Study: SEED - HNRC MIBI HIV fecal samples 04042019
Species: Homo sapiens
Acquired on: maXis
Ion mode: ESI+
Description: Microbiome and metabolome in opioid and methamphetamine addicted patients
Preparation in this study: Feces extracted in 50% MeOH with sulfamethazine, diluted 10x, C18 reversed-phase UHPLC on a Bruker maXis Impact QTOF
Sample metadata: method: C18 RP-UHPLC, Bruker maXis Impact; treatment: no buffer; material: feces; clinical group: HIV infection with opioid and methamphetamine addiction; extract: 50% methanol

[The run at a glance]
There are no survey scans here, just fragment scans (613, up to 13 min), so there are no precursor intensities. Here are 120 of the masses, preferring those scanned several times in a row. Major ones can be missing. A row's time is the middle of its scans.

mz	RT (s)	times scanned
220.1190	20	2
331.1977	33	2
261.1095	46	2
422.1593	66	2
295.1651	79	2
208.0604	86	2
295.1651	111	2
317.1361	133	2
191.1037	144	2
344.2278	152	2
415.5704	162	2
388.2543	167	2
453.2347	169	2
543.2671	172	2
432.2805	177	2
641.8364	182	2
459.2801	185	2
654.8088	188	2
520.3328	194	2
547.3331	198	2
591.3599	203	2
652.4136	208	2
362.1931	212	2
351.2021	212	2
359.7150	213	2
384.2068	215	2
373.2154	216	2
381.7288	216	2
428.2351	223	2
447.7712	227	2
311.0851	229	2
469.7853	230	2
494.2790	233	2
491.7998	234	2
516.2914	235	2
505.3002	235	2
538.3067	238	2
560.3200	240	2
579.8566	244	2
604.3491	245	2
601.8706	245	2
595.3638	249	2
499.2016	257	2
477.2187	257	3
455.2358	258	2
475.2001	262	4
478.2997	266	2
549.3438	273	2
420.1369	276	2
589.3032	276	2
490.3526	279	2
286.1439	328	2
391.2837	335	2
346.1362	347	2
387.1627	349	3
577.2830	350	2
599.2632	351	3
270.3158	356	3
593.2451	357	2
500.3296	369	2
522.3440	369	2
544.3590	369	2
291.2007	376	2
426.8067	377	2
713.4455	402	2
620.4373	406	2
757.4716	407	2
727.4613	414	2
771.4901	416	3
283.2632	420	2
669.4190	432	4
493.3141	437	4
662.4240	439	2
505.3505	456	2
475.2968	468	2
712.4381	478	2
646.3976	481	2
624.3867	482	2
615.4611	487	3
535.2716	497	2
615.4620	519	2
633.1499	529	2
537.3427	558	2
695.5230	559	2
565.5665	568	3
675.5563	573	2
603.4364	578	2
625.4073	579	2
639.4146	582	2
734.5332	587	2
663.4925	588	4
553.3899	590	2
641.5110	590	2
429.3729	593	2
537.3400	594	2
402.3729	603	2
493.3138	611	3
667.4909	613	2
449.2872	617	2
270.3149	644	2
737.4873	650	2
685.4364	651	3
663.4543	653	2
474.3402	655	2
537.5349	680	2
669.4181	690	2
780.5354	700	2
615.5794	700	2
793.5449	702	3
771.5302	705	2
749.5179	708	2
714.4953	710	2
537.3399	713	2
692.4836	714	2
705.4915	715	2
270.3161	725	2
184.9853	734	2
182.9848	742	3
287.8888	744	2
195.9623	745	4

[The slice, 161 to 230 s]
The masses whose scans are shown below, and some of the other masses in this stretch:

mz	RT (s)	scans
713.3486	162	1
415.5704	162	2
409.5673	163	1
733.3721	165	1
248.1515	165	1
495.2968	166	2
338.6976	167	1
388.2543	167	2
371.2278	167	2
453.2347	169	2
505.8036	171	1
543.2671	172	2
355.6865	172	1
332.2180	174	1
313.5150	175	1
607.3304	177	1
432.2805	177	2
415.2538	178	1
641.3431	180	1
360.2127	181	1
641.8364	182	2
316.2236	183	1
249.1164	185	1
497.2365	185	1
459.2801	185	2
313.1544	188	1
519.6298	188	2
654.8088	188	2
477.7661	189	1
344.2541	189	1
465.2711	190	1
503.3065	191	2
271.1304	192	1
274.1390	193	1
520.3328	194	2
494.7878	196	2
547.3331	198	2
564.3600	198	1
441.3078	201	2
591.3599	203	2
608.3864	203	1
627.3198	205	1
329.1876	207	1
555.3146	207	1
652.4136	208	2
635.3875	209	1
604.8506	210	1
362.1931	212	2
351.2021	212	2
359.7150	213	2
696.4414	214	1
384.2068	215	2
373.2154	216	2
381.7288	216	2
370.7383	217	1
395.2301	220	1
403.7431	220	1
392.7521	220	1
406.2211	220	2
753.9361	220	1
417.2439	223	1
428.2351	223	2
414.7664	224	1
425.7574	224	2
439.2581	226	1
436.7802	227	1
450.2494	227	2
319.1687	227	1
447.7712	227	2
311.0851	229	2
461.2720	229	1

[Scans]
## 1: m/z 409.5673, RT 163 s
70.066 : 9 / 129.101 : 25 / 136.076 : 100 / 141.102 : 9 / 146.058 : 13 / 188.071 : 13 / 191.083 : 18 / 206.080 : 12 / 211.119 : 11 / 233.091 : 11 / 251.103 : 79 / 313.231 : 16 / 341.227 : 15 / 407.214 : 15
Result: Fragments with one fitting formula: 141.102 C7H13N2O+, 136.076 C8H10NO+. Commonly read as 136.076 (tyrosine immonium), though other structures fit.

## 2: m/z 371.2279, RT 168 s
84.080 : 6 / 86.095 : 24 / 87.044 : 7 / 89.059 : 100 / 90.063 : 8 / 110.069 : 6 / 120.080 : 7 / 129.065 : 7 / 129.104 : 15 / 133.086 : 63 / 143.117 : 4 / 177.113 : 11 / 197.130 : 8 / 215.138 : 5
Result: Fragments with one fitting formula: 133.086 C6H13O3+, 129.065 C5H9N2O2+, 120.080 C8H10N+, 89.059 C4H9O2+, 87.044 C4H7O2+, 86.095 C5H12N+, 84.080 C5H10N+. Commonly read as 133.086 (polyethylene glycol unit), 89.059 (polyethylene glycol unit), 86.095 (leucine or isoleucine immonium), though other structures fit.

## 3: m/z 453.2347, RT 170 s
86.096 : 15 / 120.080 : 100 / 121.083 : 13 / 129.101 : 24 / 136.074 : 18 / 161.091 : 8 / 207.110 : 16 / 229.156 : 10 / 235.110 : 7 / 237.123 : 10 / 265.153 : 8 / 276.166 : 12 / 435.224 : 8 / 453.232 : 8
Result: C21H33N4O7+; most likely C21H32N4O7 as [M+H]+. No structure assigned. Class: Polypeptides. This scan alone may not settle the call.
Peak assignments:
453.232: C21H33N4O7+ (precursor)
435.224: C21H31N4O6+ loss of H2O
265.153: C14H21N2O3+ loss of C7H12N2O4
237.123: C12H17N2O3+
229.156: C14H19N3+•
161.091: C6H13N2O3+
136.074: C6H8N4+•
129.101: C6H13N2O+
120.080: C8H10N+
86.096: C5H12N+
Chance of each structure for C21H32N4O7 [M+H]+:
CC(C)C(NC(=O)C(Cc1ccccc1)NC(=O)C(CO)NC(=O)C(N)C(C)O)C(=O)O (in silico), p=19%
not listed, p=81%

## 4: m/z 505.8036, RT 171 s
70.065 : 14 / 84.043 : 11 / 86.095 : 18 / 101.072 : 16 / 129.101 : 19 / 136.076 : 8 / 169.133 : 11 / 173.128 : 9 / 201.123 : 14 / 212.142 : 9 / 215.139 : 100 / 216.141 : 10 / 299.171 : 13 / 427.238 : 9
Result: Fragments with one fitting formula: 169.133 C9H17N2O+, 136.076 C8H10NO+, 70.065 C4H8N+.

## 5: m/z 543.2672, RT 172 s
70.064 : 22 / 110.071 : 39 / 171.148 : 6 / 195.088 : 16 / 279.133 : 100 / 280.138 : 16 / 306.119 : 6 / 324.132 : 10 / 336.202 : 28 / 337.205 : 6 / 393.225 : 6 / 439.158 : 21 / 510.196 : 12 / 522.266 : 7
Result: Fragments with one fitting formula: 70.064 C4H8N+. Commonly read as 70.064 (proline immonium), though other structures fit.

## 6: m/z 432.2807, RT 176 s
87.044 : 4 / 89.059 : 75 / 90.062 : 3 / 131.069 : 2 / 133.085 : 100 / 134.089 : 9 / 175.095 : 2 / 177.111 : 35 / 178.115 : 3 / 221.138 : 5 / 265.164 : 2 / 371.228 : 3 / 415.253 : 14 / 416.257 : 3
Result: Likely Nonaethylene glycol, OCCOCCOCCOCCOCCOCCOCCOCCOCCO (C18H38O10, [M+NH4]+). Class: Organooxygen compounds.
Peak assignments:
415.253: C18H39O10+ loss of NH3
221.138: C10H21O5+ (piece *CCOCCOCCOCCOCCO)
177.111: C8H17O4+ (piece *CCOCCOCCOCCO)
133.085: C6H13O3+ (piece *CCOCCOCCO)
89.059: C4H9O2+ (piece *CCOCCO)
Chance of each structure for C18H38O10 [M+NH4]+:
Nonaethylene glycol, OCCOCCOCCOCCOCCOCCOCCOCCOCCO, p=88%
not listed, p=12%

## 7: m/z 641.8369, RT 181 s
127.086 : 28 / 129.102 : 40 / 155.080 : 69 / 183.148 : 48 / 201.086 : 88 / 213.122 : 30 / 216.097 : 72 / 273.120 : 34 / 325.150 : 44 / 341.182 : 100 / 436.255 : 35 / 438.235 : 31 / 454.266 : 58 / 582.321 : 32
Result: Fragments with one fitting formula: 129.102 C6H13N2O+.

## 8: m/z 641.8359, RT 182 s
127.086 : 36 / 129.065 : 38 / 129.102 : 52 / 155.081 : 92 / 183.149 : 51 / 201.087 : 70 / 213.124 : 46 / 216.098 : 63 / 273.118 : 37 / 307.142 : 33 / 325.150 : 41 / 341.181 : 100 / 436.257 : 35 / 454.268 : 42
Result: Fragments with one fitting formula: 155.081 C7H11N2O2+, 129.102 C6H13N2O+, 129.065 C5H9N2O2+, 127.086 C6H11N2O+.

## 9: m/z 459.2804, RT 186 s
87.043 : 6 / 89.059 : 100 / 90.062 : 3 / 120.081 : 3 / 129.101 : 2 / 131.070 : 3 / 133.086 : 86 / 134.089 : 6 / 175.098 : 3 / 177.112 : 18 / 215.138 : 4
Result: Likely decaethylene glycol, OCCOCCOCCOCCOCCOCCOCCOCCOCCOCCO (C20H42O11, [M+H]+). Class: Organooxygen compounds.
Peak assignments:
177.112: C8H17O4+ (piece *CCOCCOCCOCCO)
133.086: C6H13O3+ (piece *CCOCCOCCO)
89.059: C4H9O2+ (piece *CCOCCO)
87.043: C4H7O2+
Chance of each structure for C20H42O11 [M+H]+:
decaethylene glycol, OCCOCCOCCOCCOCCOCCOCCOCCOCCOCCO, p=90%
not listed, p=10%

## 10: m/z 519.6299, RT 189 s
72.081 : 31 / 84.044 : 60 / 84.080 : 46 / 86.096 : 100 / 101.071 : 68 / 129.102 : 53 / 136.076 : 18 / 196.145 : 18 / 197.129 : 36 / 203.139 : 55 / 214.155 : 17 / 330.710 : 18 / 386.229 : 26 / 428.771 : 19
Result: Fragments with one fitting formula: 136.076 C8H10NO+, 101.071 C4H9N2O+, 86.096 C5H12N+, 84.080 C5H10N+, 84.044 C4H6NO+, 72.081 C4H10N+. Commonly read as 136.076 (tyrosine immonium), 86.096 (leucine or isoleucine immonium), 84.080 (lysine or pipecolate immonium), though other structures fit.

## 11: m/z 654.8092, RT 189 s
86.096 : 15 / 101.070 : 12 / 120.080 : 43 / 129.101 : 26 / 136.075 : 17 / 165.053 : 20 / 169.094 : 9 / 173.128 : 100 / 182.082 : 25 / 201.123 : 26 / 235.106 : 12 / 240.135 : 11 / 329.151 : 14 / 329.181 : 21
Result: Fragments with one fitting formula: 120.080 C8H10N+, 101.070 C4H9N2O+, 86.096 C5H12N+. Commonly read as 120.080 (phenylalanine immonium), though other structures fit.

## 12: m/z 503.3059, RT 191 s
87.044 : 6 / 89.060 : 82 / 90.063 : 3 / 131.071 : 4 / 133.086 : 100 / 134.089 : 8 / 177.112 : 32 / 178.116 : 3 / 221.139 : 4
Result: Level 2: undecaethylene glycol | C22H46O12 | [M+H]+ | OCCOCCOCCOCCOCCOCCOCCOCCOCCOCCOCCO. Class: Organic oxygen compounds > Organooxygen compounds.
Peak assignments:
177.112: C8H17O4+ (piece *CCOCCOCCOCCO)
133.086: C6H13O3+ (piece *CCOCCOCCO)
131.071: C6H11O3+
89.060: C4H9O2+ (piece *CCOCCO)
87.044: C4H7O2+

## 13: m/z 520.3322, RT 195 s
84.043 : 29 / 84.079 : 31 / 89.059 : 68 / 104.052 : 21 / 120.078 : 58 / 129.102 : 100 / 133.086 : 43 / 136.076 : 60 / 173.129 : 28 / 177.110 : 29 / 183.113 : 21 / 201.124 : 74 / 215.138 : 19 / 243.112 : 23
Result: Appears at about the same time as scan 12, and the two masses fit one molecule, C22H46O12, as [M+H]+ there and [M+NH4]+ here. So this ion is probably C22H50NO12+.

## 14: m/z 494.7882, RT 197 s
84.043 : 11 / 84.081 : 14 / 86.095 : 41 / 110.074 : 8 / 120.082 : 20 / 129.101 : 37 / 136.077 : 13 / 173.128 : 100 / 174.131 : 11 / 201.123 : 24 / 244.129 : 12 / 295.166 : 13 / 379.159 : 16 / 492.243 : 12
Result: Fragments with one fitting formula: 84.081 C5H10N+.

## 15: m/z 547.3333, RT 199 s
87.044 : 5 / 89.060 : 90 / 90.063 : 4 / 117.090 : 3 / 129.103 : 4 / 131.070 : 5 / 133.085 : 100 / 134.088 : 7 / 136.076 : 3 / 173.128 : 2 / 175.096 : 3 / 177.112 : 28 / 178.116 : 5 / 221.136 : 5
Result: Tentatively dodecaethylene glycol, OCCOCCOCCOCCOCCOCCOCCOCCOCCOCCOCCOCCO (C24H50O13, [M+H]+). Class: Organooxygen compounds.
Peak assignments:
177.112: C8H17O4+
133.085: C6H13O3+
131.070: C6H11O3+
89.060: C4H9O2+
87.044: C4H7O2+
Chance of each structure for C24H50O13 [M+H]+:
dodecaethylene glycol, OCCOCCOCCOCCOCCOCCOCCOCCOCCOCCOCCOCCO, p=69%
not listed, p=31%

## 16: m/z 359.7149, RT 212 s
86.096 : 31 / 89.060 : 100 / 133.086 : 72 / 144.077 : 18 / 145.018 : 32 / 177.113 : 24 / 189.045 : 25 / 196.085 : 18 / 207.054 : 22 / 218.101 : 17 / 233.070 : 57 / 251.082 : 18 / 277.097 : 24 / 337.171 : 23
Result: Fragments with one fitting formula: 133.086 C6H13O3+, 89.060 C4H9O2+, 86.096 C5H12N+. Commonly read as 133.086 (polyethylene glycol unit), 89.060 (polyethylene glycol unit), 86.096 (leucine or isoleucine immonium), though other structures fit.

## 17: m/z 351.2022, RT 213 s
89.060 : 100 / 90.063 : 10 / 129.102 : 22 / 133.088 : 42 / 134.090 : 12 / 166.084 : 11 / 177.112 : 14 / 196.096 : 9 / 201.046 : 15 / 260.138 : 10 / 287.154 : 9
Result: Formula candidates: C17H27N4O4+, score 0.40. Fragments with one fitting formula: 129.102 C6H13N2O+, 89.060 C4H9O2+. Commonly read as 89.060 (polyethylene glycol unit), though other structures fit.

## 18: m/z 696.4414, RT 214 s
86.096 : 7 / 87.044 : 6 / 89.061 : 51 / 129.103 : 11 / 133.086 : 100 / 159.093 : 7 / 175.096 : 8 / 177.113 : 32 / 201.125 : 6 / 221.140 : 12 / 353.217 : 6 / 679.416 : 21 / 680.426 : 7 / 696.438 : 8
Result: Tentative composition C30H66NO16+. This scan alone may not settle the call.

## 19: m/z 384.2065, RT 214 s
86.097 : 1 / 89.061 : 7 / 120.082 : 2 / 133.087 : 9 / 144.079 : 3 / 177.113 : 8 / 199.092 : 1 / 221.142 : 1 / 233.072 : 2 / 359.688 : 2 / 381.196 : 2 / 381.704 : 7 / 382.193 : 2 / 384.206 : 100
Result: Tentative composition C23H27N3NaO+. This scan alone may not settle the call.

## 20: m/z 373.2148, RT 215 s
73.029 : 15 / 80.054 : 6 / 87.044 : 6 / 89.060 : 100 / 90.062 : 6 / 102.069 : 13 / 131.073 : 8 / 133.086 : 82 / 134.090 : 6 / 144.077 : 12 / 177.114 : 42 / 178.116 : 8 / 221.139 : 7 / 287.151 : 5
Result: Probably not a sample metabolite as such: magnesium adduct ion, MgC17H35NO4S+.

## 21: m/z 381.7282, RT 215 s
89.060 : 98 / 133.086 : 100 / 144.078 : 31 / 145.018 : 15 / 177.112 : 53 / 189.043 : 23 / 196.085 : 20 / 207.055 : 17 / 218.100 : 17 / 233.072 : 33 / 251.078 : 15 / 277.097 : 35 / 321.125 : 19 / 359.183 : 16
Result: Fragments with one fitting formula: 133.086 C6H13O3+, 89.060 C4H9O2+. Commonly read as 133.086 (polyethylene glycol unit), 89.060 (polyethylene glycol unit), though other structures fit.

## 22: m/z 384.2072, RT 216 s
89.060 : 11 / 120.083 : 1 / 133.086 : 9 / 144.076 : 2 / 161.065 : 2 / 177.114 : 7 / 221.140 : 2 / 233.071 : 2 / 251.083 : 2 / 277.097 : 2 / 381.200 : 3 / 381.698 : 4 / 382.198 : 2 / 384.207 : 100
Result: Fragments with one fitting formula: 144.076 C5H10N3O2+, 133.086 C6H13O3+, 89.060 C4H9O2+. Commonly read as 133.086 (polyethylene glycol unit), 89.060 (polyethylene glycol unit), though other structures fit.

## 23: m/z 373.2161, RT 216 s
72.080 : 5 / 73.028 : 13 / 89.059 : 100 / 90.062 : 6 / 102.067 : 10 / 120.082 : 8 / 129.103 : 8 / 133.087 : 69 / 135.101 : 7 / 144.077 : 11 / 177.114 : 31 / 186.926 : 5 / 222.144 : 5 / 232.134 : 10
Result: Fragments with one fitting formula: 135.101 C6H15O3+, 89.059 C4H9O2+, 73.028 C3H5O2+. Commonly read as 89.059 (polyethylene glycol unit), though other structures fit.

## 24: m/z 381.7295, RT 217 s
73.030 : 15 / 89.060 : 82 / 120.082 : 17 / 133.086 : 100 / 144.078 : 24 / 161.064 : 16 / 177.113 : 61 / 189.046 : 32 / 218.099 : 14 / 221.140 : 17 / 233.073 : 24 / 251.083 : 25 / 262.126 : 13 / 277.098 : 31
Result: Fragments with one fitting formula: 133.086 C6H13O3+, 89.060 C4H9O2+. Commonly read as 133.086 (polyethylene glycol unit), 89.060 (polyethylene glycol unit), though other structures fit.

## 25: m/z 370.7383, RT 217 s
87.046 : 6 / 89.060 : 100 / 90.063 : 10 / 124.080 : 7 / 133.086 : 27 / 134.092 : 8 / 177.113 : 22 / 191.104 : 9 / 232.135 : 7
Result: Fragments with one fitting formula: 133.086 C6H13O3+, 89.060 C4H9O2+. Commonly read as 133.086 (polyethylene glycol unit), 89.060 (polyethylene glycol unit), though other structures fit.

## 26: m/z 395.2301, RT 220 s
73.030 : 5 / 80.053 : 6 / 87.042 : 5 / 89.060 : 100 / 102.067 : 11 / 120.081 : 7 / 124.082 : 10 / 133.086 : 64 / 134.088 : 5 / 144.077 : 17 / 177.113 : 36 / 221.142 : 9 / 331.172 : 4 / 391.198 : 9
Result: Fragments with one fitting formula: 133.086 C6H13O3+, 89.060 C4H9O2+. Commonly read as 133.086 (polyethylene glycol unit), 89.060 (polyethylene glycol unit), though other structures fit.

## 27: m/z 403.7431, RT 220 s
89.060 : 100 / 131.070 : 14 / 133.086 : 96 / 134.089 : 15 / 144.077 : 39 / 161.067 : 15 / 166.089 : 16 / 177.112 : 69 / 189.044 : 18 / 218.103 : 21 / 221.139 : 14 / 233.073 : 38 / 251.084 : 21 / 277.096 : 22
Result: Fragments with one fitting formula: 133.086 C6H13O3+, 131.070 C6H11O3+. Commonly read as 133.086 (polyethylene glycol unit), though other structures fit.

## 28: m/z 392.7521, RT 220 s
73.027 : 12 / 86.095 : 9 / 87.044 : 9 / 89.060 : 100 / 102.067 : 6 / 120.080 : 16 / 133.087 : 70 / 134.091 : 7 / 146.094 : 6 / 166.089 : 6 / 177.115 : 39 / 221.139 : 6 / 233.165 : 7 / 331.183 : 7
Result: Fragments with one fitting formula: 120.080 C8H10N+, 89.060 C4H9O2+, 87.044 C4H7O2+, 86.095 C5H12N+. Commonly read as 120.080 (phenylalanine immonium), 89.060 (polyethylene glycol unit), though other structures fit.

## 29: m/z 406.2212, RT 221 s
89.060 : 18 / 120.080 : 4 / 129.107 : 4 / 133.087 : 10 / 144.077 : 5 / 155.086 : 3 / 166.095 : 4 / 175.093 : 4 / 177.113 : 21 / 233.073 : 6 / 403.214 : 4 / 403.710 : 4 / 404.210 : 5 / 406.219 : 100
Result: Fragments with one fitting formula: 155.086 C12H11+, 120.080 C8H10N+, 89.060 C4H9O2+. Commonly read as 120.080 (phenylalanine immonium), 89.060 (polyethylene glycol unit), though other structures fit.

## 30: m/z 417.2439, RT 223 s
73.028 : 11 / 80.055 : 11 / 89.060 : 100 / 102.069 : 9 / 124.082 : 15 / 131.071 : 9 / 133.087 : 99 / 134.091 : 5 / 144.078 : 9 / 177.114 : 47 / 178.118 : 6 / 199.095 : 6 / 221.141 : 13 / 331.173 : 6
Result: Probably not a sample metabolite as such: magnesium adduct ion, MgC13H37N4O9+.

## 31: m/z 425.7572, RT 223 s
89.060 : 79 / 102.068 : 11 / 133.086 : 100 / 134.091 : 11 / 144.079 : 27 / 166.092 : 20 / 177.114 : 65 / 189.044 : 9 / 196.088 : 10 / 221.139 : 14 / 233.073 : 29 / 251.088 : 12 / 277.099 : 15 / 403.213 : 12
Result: Fragments with one fitting formula: 89.060 C4H9O2+. Commonly read as 89.060 (polyethylene glycol unit), though other structures fit.

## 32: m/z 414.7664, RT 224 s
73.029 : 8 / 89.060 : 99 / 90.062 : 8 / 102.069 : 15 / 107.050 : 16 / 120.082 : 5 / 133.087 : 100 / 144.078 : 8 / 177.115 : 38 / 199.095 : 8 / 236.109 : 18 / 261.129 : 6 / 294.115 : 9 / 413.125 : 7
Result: Fragments with one fitting formula: 107.050 C7H7O+, 73.029 C3H5O2+.

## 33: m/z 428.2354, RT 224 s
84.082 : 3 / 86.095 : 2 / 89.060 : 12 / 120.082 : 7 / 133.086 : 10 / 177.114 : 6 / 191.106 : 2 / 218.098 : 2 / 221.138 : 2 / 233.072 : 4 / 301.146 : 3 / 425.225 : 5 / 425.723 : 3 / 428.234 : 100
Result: Fragments with one fitting formula: 133.086 C6H13O3+, 89.060 C4H9O2+. Commonly read as 133.086 (polyethylene glycol unit), 89.060 (polyethylene glycol unit), though other structures fit.

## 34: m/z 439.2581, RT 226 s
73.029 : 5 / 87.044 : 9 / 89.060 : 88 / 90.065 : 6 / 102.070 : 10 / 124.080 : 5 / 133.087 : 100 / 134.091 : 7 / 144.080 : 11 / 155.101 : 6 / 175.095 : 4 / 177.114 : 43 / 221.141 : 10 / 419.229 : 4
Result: Fragments with one fitting formula: 144.080 C10H10N+, 89.060 C4H9O2+, 87.044 C4H7O2+, 73.029 C3H5O2+. Commonly read as 89.060 (polyethylene glycol unit), though other structures fit.

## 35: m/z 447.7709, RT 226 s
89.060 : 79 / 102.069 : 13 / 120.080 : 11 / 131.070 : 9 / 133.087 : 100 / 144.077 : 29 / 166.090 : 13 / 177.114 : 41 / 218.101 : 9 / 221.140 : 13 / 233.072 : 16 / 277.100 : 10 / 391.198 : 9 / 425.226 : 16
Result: Fragments with one fitting formula: 131.070 C6H11O3+, 120.080 C8H10N+, 89.060 C4H9O2+. Commonly read as 89.060 (polyethylene glycol unit), though other structures fit.

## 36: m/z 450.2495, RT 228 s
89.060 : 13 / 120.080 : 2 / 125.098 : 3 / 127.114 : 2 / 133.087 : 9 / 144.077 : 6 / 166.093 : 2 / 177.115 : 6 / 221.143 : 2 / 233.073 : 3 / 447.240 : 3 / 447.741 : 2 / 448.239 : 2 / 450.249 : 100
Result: Fragments with one fitting formula: 120.080 C8H10N+, 89.060 C4H9O2+. Commonly read as 89.060 (polyethylene glycol unit), though other structures fit.

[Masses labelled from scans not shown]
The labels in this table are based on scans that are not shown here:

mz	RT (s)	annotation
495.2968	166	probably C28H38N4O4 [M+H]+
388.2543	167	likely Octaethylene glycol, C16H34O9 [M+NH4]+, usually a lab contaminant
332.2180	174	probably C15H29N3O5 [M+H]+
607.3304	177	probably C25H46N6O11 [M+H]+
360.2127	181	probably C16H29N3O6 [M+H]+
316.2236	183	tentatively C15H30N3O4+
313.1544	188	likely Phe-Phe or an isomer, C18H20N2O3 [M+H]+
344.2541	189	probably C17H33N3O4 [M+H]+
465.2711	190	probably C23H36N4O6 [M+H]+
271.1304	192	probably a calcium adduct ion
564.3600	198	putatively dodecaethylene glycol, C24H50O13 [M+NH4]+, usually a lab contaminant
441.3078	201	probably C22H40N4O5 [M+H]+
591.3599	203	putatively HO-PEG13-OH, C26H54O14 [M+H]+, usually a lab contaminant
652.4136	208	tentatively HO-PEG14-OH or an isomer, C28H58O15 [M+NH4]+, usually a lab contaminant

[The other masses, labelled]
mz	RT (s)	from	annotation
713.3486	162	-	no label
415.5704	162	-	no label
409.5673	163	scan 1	no label
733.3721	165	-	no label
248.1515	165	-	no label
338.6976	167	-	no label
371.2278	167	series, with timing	probably [M+H]+ of the molecule that gives 388.2543 (likely Octaethylene glycol), usually a lab contaminant
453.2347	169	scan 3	probably C21H32N4O7 [M+H]+
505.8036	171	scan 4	no label
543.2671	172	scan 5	no label
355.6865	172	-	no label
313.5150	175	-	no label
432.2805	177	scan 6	likely Nonaethylene glycol, C18H38O10 [M+NH4]+, usually a lab contaminant
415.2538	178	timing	probably [M+H]+ of the molecule that gives 432.2805 (likely Nonaethylene glycol), usually a lab contaminant
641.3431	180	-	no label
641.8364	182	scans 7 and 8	no label
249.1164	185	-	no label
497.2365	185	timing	probably [M+K]+ of the molecule that gives 459.2801 (likely decaethylene glycol), usually a lab contaminant
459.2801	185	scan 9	likely decaethylene glycol, C20H42O11 [M+H]+, usually a lab contaminant
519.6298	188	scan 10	no label
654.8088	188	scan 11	no label
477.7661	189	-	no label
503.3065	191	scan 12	putatively undecaethylene glycol, C22H46O12 [M+H]+, usually a lab contaminant
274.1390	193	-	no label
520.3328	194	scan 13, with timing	probably [M+NH4]+ of the molecule that gives 503.3065 (putatively undecaethylene glycol), usually a lab contaminant
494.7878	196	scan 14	no label
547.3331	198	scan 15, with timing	probably [M+H]+ of the molecule that gives 564.3600 (putatively dodecaethylene glycol), usually a lab contaminant
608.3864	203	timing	probably [M+NH4]+ of the molecule that gives 591.3599 (putatively HO-PEG13-OH), usually a lab contaminant
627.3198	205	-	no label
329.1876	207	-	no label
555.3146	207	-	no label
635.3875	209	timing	probably [M+H]+ of the molecule that gives 652.4136 (tentatively HO-PEG14-OH or an isomer), usually a lab contaminant
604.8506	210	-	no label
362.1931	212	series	probably a PEG-type polymer or detergent, one of a series 44.026 Da apart in neutral mass
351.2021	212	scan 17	no label
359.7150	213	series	probably a PEG-type polymer or detergent, one of a series 44.026 Da apart in neutral mass
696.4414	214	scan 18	tentatively C30H66NO16+, in a PEG-type series, so probably a contaminant
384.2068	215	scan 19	tentatively C23H27N3NaO+
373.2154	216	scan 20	probably a magnesium adduct ion
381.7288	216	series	probably a PEG-type polymer or detergent, one of a series 44.026 Da apart in neutral mass
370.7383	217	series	probably a PEG-type polymer or detergent, one of a series 44.026 Da apart in neutral mass
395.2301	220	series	probably a PEG-type polymer or detergent, one of a series 44.026 Da apart in neutral mass
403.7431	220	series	probably a PEG-type polymer or detergent, one of a series 44.026 Da apart in neutral mass
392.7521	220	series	probably a PEG-type polymer or detergent, one of a series 44.026 Da apart in neutral mass
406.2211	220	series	probably a PEG-type polymer or detergent, one of a series 44.026 Da apart in neutral mass
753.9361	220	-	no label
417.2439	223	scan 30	probably a magnesium adduct ion, in a PEG-type series, so probably a contaminant
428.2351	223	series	probably a PEG-type polymer or detergent, one of a series 44.026 Da apart in neutral mass
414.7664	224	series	probably a PEG-type polymer or detergent, one of a series 44.026 Da apart in neutral mass
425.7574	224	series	probably a PEG-type polymer or detergent, one of a series 44.026 Da apart in neutral mass
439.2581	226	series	probably a PEG-type polymer or detergent, one of a series 44.026 Da apart in neutral mass
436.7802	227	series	probably a PEG-type polymer or detergent, one of a series 44.026 Da apart in neutral mass
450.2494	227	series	probably a PEG-type polymer or detergent, one of a series 44.026 Da apart in neutral mass
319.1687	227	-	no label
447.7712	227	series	probably a PEG-type polymer or detergent, one of a series 44.026 Da apart in neutral mass
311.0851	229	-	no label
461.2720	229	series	probably a PEG-type polymer or detergent, one of a series 44.026 Da apart in neutral mass

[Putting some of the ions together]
- At 167 s, 2 masses probably come from one molecule, likely Octaethylene glycol (C16H34O9), usually a lab contaminant: 388.2543 [M+NH4]+ and 371.2278 [M+H]+.
- At 177 s, 2 masses probably come from one molecule, likely Nonaethylene glycol (C18H38O10), usually a lab contaminant: 432.2805 [M+NH4]+ and 415.2538 [M+H]+.
- At 185 s, 2 masses probably come from one molecule, likely decaethylene glycol (C20H42O11), usually a lab contaminant: 459.2801 [M+H]+ and 497.2365 [M+K]+.
- At 191 s, 2 masses probably come from one molecule, putatively undecaethylene glycol (C22H46O12), usually a lab contaminant: 503.3065 [M+H]+ and 520.3328 [M+NH4]+.
- At 198 s, 2 masses probably come from one molecule, putatively dodecaethylene glycol (C24H50O13), usually a lab contaminant: 564.3600 [M+NH4]+ and 547.3331 [M+H]+.
- At 203 s, 2 masses probably come from one molecule, putatively HO-PEG13-OH (C26H54O14), usually a lab contaminant: 591.3599 [M+H]+ and 608.3864 [M+NH4]+.
- At 208 s, 2 masses probably come from one molecule, tentatively HO-PEG14-OH or an isomer (C28H58O15), usually a lab contaminant: 652.4136 [M+NH4]+ and 635.3875 [M+H]+.